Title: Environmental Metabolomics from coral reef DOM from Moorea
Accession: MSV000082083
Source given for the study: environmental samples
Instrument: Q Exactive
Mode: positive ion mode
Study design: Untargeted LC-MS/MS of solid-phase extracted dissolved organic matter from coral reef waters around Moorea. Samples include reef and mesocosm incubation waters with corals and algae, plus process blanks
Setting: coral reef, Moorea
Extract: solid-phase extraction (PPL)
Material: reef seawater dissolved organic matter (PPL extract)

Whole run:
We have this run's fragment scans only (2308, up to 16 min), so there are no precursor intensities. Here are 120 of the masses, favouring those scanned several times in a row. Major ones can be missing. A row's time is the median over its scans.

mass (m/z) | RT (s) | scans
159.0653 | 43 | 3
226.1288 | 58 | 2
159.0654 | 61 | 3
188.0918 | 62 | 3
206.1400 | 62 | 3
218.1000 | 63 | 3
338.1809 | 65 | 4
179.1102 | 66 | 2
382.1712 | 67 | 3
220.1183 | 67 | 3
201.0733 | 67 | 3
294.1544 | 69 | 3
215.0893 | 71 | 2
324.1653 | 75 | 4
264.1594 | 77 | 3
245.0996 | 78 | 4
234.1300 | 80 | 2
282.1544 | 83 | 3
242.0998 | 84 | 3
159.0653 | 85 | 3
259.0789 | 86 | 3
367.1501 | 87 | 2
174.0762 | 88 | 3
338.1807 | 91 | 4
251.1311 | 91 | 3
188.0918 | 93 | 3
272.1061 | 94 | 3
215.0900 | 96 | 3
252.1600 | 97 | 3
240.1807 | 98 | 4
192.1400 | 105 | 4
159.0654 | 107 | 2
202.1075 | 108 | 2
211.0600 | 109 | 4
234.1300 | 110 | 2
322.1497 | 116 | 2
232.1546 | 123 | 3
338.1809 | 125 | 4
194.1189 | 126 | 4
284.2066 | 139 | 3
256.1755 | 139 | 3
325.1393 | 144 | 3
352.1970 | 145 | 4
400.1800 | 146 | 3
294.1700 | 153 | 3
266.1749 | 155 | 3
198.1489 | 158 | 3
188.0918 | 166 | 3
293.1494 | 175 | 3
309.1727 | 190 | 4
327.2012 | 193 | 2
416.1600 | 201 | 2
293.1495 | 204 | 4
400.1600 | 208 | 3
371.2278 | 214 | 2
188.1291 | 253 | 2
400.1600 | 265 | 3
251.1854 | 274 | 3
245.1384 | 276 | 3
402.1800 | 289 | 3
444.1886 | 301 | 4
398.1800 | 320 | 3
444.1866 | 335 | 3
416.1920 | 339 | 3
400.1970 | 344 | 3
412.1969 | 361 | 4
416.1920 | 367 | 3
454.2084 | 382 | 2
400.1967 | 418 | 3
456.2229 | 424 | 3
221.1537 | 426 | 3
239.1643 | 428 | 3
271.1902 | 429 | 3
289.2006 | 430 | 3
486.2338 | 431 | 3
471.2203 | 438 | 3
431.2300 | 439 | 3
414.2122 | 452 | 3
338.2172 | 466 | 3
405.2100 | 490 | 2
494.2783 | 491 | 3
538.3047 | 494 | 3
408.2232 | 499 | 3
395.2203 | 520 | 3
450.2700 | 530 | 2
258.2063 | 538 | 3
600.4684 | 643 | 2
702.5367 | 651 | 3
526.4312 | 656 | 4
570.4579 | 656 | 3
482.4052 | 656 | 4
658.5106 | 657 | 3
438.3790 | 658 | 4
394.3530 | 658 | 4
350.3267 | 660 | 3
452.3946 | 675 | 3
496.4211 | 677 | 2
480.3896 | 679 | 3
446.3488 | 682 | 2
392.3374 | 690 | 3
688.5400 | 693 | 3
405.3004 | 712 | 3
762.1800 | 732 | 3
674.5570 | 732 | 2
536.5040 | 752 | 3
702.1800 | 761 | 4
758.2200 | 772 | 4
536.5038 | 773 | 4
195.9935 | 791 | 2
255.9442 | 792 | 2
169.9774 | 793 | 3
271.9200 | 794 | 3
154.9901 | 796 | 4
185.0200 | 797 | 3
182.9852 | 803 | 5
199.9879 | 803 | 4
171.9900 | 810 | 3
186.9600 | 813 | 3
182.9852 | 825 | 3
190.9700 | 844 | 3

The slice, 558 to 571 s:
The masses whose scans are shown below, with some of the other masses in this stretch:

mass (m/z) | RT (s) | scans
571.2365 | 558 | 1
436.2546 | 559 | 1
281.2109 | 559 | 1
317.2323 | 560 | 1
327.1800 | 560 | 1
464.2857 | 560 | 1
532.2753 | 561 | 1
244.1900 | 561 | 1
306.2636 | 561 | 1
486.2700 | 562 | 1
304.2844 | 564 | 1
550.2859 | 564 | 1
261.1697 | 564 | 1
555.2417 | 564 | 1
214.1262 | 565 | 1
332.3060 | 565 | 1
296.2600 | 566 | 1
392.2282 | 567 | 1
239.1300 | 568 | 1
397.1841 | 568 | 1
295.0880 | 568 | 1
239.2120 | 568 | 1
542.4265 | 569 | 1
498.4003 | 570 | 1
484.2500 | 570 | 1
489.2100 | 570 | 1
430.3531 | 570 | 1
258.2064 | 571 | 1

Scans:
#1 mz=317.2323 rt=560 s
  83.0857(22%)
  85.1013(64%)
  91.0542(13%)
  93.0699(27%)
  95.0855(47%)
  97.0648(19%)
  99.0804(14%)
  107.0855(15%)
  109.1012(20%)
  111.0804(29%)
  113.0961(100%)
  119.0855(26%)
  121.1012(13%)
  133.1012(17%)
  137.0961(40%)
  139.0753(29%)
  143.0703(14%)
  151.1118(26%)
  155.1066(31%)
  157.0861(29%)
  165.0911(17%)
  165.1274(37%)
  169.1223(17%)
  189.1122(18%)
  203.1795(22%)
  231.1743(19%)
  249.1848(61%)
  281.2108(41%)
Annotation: Ion C17H33O5+, likely [M+H]+ of C17H32O5; structure open.
Assigned peaks:
  83.0857 = C6H11+
  85.1013 = C6H13+
  91.0542 = C7H7+
  93.0699 = C7H9+
  95.0855 = C7H11+
  97.0648 = C6H9O+
  99.0804 = C6H11O+
  107.0855 = C8H11+
  109.1012 = C8H13+
  111.0804 = C7H11O+
  113.0961 = C7H13O+
  119.0855 = C9H11+
  121.1012 = C9H13+
  133.1012 = C10H13+
  137.0961 = C9H13O+
  139.0753 = C8H11O2+
  143.0703 = C7H11O3+
  151.1118 = C10H15O+
  155.1066 = C9H15O2+
  157.0861 = C8H13O3+
  165.0911 = C10H13O2+
  165.1274 = C11H17O+
  169.1223 = C10H17O2+
  189.1122 = C9H17O4+
  203.1795 = C15H23+
  231.1743 = C16H23O+
  249.1848 = C16H25O2+
  281.2108 = C17H29O3+ loss of 2 H2O

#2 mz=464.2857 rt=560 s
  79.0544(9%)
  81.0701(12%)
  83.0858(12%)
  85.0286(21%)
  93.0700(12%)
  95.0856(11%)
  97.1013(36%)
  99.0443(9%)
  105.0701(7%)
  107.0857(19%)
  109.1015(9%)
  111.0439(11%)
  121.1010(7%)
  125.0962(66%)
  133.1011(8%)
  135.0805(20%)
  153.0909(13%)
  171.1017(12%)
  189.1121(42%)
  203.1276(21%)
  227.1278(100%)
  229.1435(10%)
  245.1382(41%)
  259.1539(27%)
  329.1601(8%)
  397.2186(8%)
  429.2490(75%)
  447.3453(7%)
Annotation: Ion C22H42NO9+, likely [M+NH4]+ of C22H38O9; structure open.
Assigned peaks:
  79.0544 = C6H7+
  81.0701 = C6H9+
  83.0858 = C6H11+
  85.0286 = C4H5O2+
  93.0700 = C7H9+
  95.0856 = C7H11+
  97.1013 = C7H13+
  99.0443 = C5H7O2+
  105.0701 = C8H9+
  107.0857 = C8H11+
  109.1015 = C8H13+
  111.0439 = C6H7O2+
  121.1010 = C9H13+
  125.0962 = C8H13O+
  133.1011 = C10H13+
  135.0805 = C9H11O+
  153.0909 = C9H13O2+
  171.1017 = C9H15O3+
  189.1121 = C9H17O4+
  203.1276 = C10H19O4+
  227.1278 = C12H19O4+
  229.1435 = C12H21O4+
  245.1382 = C12H21O5+
  259.1539 = C13H23O5+
  429.2490 = C22H37O8+ loss of H2O + NH3
Possible structures for C22H38O9 [M+NH4]+ (probability):
  COC(=O)CCCCCCCC(=O)OCC(O)COC(=O)CCCCCCCC(=O)O (in silico): 5%
  COC(=O)CCCCCCCC(=O)OC(CO)COC(=O)CCCCCCCC(=O)O (in silico): 4%
  COC(=O)CCCCCCCC(=O)OCC(CO)OC(=O)CCCCCCCC(=O)O (in silico): 4%
  none of these: 87%

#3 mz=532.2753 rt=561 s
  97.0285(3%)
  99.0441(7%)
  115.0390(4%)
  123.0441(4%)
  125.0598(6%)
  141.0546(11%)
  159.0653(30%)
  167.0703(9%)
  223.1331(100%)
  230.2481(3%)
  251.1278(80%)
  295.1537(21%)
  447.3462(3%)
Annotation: Ion formula probably C25H42NO11+.
Assigned peaks:
  99.0441 = C5H7O2+
  115.0390 = C5H7O3+
  125.0598 = C7H9O2+
  141.0546 = C7H9O3+
  159.0653 = C7H11O4+
  167.0703 = C9H11O3+
  223.1331 = C13H19O3+
  251.1278 = C14H19O4+
  295.1537 = C16H23O5+

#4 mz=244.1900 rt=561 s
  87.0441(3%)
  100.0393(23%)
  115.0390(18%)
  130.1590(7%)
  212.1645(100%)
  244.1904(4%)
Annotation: Ion C13H26NO3+, likely [M+H]+ of C13H25NO3; structure open. Class: Fatty Acyls.
Assigned peaks:
  100.0393 = C4H6NO2+
  115.0390 = C5H7O3+
  130.1590 = C8H20N+
  212.1645 = C12H22NO2+ loss of CH4O
  244.1904 = C13H26NO3+ precursor
Possible structures for C13H25NO3 [M+H]+ (probability):
  methyl 4-[bis(2-methylpropyl)amino]-4-oxobutanoate, COC(=O)CCC(=O)N(CC(C)C)CC(C)C: 24%
  CCCCN(CCCC)C(=O)CCC(=O)OC (in silico): 15%
  none of these: 61%

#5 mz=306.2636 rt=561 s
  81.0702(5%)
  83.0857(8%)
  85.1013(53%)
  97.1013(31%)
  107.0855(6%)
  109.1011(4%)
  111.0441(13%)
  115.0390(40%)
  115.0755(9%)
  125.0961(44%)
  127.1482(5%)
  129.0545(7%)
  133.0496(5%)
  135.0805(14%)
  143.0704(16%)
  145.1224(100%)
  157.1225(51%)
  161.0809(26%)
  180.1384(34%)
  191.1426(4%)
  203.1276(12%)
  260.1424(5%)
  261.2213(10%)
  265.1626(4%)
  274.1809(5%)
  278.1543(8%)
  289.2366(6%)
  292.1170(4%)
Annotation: Ion formula probably C16H36NO4+.
Assigned peaks:
  81.0702 = C6H9+
  83.0857 = C6H11+
  85.1013 = C6H13+
  97.1013 = C7H13+
  107.0855 = C8H11+
  111.0441 = C6H7O2+
  115.0390 = C5H7O3+
  115.0755 = C6H11O2+
  125.0961 = C8H13O+
  127.1482 = C9H19+
  129.0545 = C6H9O3+
  133.0496 = C5H9O4+
  135.0805 = C9H11O+
  143.0704 = C7H11O3+
  145.1224 = C8H17O2+
  157.1225 = C9H17O2+
  161.0809 = C7H13O4+
  289.2366 = C16H33O4+ loss of NH3

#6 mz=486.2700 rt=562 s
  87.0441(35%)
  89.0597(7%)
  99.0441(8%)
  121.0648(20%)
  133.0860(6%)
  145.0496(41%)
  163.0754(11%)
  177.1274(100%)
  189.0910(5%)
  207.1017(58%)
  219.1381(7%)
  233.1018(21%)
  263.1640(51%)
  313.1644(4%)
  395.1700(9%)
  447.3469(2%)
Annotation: Ion C24H40NO9+, likely [M+NH4]+ of C24H36O9; structure open. Class: Benzene and substituted derivatives.
Assigned peaks:
  87.0441 = C4H7O2+
  89.0597 = C4H9O2+
  99.0441 = C5H7O2+
  121.0648 = C8H9O+
  133.0860 = C6H13O3+
  145.0496 = C6H9O4+
  163.0754 = C10H11O2+
  177.1274 = C12H17O+
  189.0910 = C12H13O2+
  207.1017 = C12H15O3+
  219.1381 = C14H19O2+
  233.1018 = C10H17O6+
  263.1640 = C16H23O3+
Possible structures for C24H36O9 [M+NH4]+ (probability):
  Cc1cc(CCC(=O)OCCOCCOCCOC(=O)CCC(=O)O)cc(C(C)(C)C)c1O (in silico): 17%
  none of these: 83%

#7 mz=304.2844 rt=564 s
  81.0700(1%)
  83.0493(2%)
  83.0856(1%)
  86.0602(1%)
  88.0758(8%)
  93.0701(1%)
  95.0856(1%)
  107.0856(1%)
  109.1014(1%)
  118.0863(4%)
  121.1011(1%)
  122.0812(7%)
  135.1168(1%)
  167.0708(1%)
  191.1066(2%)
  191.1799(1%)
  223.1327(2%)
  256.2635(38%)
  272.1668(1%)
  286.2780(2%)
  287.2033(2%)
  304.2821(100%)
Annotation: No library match. Ranked ion formulas (unconfirmed): C17H38NO3+ 0.64. Assuming C17H38NO3+: assigned product ions: 256.2635 C16H34NO+, 122.0812 C4H12NO3+, 118.0863 C5H12NO2+, 88.0758 C4H10NO+, 83.0493 C5H7O+.

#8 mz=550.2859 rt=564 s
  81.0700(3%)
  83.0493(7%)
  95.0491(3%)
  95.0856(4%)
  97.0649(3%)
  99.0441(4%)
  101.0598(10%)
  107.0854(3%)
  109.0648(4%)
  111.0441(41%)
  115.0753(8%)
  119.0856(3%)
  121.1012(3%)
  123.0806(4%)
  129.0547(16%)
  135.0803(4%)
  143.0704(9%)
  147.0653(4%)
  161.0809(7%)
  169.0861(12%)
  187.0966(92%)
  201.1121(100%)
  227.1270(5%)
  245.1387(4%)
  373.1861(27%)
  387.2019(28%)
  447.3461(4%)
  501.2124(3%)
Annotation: Ion C25H44NO12+, likely [M+NH4]+ of C25H40O12; structure open.
Assigned peaks:
  83.0493 = C5H7O+
  101.0598 = C5H9O2+
  111.0441 = C6H7O2+
  115.0753 = C6H11O2+
  123.0806 = C8H11O+
  129.0547 = C6H9O3+
  135.0803 = C9H11O+
  143.0704 = C7H11O3+
  161.0809 = C7H13O4+
  169.0861 = C9H13O3+
  187.0966 = C9H15O4+
  201.1121 = C10H17O4+
  227.1270 = C12H19O4+
  373.1861 = C18H29O8+
  387.2019 = C19H31O8+

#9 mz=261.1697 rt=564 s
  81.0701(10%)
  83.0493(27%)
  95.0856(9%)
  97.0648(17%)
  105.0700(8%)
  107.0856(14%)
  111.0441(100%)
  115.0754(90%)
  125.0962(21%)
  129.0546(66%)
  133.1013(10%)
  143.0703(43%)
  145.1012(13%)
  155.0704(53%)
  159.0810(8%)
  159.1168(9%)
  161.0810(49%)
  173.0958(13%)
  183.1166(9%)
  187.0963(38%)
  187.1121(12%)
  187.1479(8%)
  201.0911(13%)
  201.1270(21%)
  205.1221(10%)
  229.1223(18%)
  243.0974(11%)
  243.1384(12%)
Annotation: Ion C13H25O5+, likely [M+H]+ of C13H24O5; structure open.
Assigned peaks:
  81.0701 = C6H9+
  83.0493 = C5H7O+
  95.0856 = C7H11+
  97.0648 = C6H9O+
  105.0700 = C8H9+
  107.0856 = C8H11+
  111.0441 = C6H7O2+
  115.0754 = C6H11O2+
  125.0962 = C8H13O+
  129.0546 = C6H9O3+
  133.1013 = C10H13+
  143.0703 = C7H11O3+
  145.1012 = C11H13+
  159.0810 = C11H11O+
  159.1168 = C12H15+
  161.0810 = C7H13O4+
  173.0958 = C12H13O+
  187.0963 = C9H15O4+ loss of C4H10O
Possible structures for C13H24O5 [M+H]+ (probability):
  1-O-(2-methoxyethyl) 6-O-(2-methylpropyl) hexanedioate, COCCOC(=O)CCCCC(=O)OCC(C)C: 7%
  O=C(O)CCCCCC(=O)OCCCCCCO (in silico): 7%
  1-O-butyl 6-O-(2-methoxyethyl) hexanedioate, CCCCOC(=O)CCCCC(=O)OCCOC: 5%
  CCCCOCCOC(=O)CCCCCC(=O)O (in silico): 5%
  6-O-(6-hydroxyhexyl) 1-O-methyl hexanedioate, COC(=O)CCCCC(=O)OCCCCCCO: 4%
  none of these: 72%

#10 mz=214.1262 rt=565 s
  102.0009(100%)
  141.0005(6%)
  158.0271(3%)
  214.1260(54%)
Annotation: C11H19NOS, seen as [M+H]+; assigned to Octhilinone, CCCCCCCCn1sccc1=O.
Assigned peaks:
  102.0009 = C3H4NOS+
  214.1260 = C11H20NOS+ precursor
Possible structures for C11H19NOS [M+H]+ (probability):
  Octhilinone, CCCCCCCCn1sccc1=O: 97%
  none of these: 3%

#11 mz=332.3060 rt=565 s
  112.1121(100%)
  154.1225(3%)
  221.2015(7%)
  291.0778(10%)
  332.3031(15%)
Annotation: Ion formula probably C21H38N3+.
Assigned peaks:
  112.1121 = C7H14N+
  221.2015 = C14H25N2+
  332.3031 = C21H38N3+ precursor

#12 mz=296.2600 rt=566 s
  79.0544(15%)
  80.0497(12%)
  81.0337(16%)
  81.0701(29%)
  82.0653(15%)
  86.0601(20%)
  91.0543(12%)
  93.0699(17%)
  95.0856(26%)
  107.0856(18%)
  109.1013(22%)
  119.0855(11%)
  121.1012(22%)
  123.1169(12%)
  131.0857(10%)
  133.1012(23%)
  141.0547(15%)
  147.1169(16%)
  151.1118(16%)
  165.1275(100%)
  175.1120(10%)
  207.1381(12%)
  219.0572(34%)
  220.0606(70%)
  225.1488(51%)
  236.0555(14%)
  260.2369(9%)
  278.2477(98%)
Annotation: Ion formula probably C18H34NO2+.
Assigned peaks:
  79.0544 = C6H7+
  80.0497 = C5H6N+
  81.0337 = C5H5O+
  81.0701 = C6H9+
  82.0653 = C5H8N+
  86.0601 = C4H8NO+
  91.0543 = C7H7+
  93.0699 = C7H9+
  95.0856 = C7H11+
  107.0856 = C8H11+
  109.1013 = C8H13+
  119.0855 = C9H11+
  121.1012 = C9H13+
  123.1169 = C9H15+
  131.0857 = C10H11+
  133.1012 = C10H13+
  147.1169 = C11H15+
  151.1118 = C10H15O+
  165.1275 = C11H17O+
  260.2369 = C18H30N+ loss of 2 H2O
  278.2477 = C18H32NO+ loss of H2O

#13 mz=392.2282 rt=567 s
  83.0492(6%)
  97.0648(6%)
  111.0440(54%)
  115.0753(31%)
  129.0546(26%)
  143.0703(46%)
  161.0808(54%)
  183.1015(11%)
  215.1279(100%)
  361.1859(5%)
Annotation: Ion C18H34NO8+, likely [M+NH4]+ of C18H30O8; structure open.
Assigned peaks:
  83.0492 = C5H7O+
  97.0648 = C6H9O+
  111.0440 = C6H7O2+
  115.0753 = C6H11O2+
  129.0546 = C6H9O3+
  143.0703 = C7H11O3+
  161.0808 = C7H13O4+
  183.1015 = C10H15O3+
  215.1279 = C11H19O4+
  361.1859 = C17H29O8+ loss of CH5N
Possible structures for C18H30O8 [M+NH4]+ (probability):
  COC(=O)CCCCC(=O)OCCCCOC(=O)CCCCC(=O)OC: 27%
  none of these: 73%

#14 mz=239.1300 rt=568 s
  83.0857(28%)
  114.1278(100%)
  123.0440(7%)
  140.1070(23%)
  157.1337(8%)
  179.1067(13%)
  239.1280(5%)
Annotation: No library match. No confident formula. Low-mass fragments fit 83.0857 C6H11+.

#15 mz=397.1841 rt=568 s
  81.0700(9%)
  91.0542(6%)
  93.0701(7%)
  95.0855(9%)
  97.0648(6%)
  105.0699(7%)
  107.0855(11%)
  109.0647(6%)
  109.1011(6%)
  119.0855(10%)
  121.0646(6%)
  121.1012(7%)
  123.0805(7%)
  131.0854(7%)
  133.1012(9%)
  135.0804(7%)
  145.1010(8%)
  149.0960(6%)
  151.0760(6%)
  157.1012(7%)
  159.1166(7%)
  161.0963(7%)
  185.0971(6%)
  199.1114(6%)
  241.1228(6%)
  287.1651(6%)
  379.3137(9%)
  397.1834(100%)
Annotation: Elutes with scan 13, and the two masses fit one molecule, C18H30O8, as [M+NH4]+ there and [M+Na]+ here. So this ion is probably C18H30NaO8+.
Assigned peaks:
  81.0700 = C6H9+
  91.0542 = C7H7+
  93.0701 = C7H9+
  95.0855 = C7H11+
  97.0648 = C6H9O+
  105.0699 = C8H9+
  107.0855 = C8H11+
  109.0647 = C7H9O+
  109.1011 = C8H13+
  119.0855 = C9H11+
  121.0646 = C8H9O+
  121.1012 = C9H13+
  123.0805 = C8H11O+
  131.0854 = C10H11+
  133.1012 = C10H13+
  135.0804 = C9H11O+
  145.1010 = C11H13+
  149.0960 = C10H13O+
  151.0760 = C9H11O2+
  157.1012 = C12H13+
  159.1166 = C12H15+
  161.0963 = C11H13O+
  185.0971 = C13H13O+
  199.1114 = C14H15O+
  241.1228 = C16H17O2+
  397.1834 = C18H30NaO8+ precursor

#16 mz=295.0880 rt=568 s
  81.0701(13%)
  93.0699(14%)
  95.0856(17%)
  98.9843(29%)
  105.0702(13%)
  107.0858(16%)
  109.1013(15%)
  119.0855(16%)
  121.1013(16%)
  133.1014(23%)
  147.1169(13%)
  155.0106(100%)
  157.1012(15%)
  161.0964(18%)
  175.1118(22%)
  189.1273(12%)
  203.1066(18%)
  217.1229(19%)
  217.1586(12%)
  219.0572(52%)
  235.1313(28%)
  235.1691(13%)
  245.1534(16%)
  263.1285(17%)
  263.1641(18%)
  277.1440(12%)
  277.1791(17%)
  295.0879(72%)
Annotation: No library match. No confident formula. Low-mass fragments fit 157.1012 C12H13+, 105.0702 C8H9+, 95.0856 C7H11+, 93.0699 C7H9+, 81.0701 C6H9+.

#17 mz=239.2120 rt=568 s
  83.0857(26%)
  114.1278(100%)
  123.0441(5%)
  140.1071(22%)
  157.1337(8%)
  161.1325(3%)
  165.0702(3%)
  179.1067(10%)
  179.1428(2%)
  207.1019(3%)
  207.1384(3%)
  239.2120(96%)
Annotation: Ion formula probably C14H27N2O+. This ion alone may not settle the call.
Assigned peaks:
  83.0857 = C6H11+
  114.1278 = C7H16N+
  140.1071 = C8H14NO+ loss of C6H13N
  157.1337 = C8H17N2O+ loss of C6H10
  239.2120 = C14H27N2O+ precursor

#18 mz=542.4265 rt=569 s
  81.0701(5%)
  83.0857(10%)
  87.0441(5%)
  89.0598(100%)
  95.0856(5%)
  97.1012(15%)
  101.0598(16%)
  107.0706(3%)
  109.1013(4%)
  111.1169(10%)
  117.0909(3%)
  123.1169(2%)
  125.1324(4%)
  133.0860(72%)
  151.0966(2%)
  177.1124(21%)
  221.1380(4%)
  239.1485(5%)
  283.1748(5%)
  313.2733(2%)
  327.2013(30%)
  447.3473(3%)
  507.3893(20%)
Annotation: Ion C27H60NO9+, likely [M+NH4]+ of C27H56O9; structure open.
Assigned peaks:
  81.0701 = C6H9+
  83.0857 = C6H11+
  87.0441 = C4H7O2+
  89.0598 = C4H9O2+
  95.0856 = C7H11+
  97.1012 = C7H13+
  101.0598 = C5H9O2+
  111.1169 = C8H15+
  125.1324 = C9H17+
  133.0860 = C6H13O3+
  177.1124 = C8H17O4+
  221.1380 = C10H21O5+
  239.1485 = C10H23O6+
  283.1748 = C12H27O7+
  327.2013 = C14H31O8+
  507.3893 = C27H55O8+ loss of H2O + NH3

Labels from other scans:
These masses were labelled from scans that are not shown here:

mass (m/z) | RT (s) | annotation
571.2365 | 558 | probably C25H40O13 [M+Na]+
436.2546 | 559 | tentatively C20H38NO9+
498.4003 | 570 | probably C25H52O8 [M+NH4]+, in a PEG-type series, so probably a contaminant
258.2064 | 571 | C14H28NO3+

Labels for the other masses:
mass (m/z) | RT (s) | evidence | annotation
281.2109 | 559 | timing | probably [M+H-2H2O]+ of the molecule that gives 317.2323 (C17H32O5)
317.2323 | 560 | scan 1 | probably C17H32O5 [M+H]+
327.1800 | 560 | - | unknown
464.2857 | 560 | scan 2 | probably C22H38O9 [M+NH4]+
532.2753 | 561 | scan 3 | tentatively C25H42NO11+
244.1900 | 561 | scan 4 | probably C13H25NO3 [M+H]+
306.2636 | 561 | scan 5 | tentatively C16H36NO4+
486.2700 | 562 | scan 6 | probably C24H36O9 [M+NH4]+
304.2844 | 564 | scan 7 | unknown
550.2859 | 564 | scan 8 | probably C25H40O12 [M+NH4]+
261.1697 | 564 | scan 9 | probably C13H24O5 [M+H]+
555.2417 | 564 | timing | probably [M+Na]+ of the molecule that gives 550.2859 (C25H40O12)
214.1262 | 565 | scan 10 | Octhilinone, C11H19NOS [M+H]+, usually a lab contaminant
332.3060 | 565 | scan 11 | tentatively C21H38N3+
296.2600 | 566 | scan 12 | tentatively C18H34NO2+
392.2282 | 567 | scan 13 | probably C18H30O8 [M+NH4]+
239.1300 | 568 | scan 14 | unknown
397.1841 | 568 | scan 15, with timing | probably [M+Na]+ of the molecule that gives 392.2282 (C18H30O8)
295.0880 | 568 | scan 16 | unknown
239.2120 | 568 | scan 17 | tentatively C14H27N2O+
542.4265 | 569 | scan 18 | probably C27H56O9 [M+NH4]+, in a PEG-type series, so probably a contaminant
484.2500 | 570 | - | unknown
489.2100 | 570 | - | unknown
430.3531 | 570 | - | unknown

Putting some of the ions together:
- At 560 s, 2 masses probably come from one molecule, C17H32O5: 317.2323 [M+H]+ and 281.2109 [M+H-2H2O]+.
- At 564 s, 2 masses probably come from one molecule, C25H40O12: 550.2859 [M+NH4]+ and 555.2417 [M+Na]+.
- At 567 s, 2 masses probably come from one molecule, C18H30O8: 392.2282 [M+NH4]+ and 397.1841 [M+Na]+.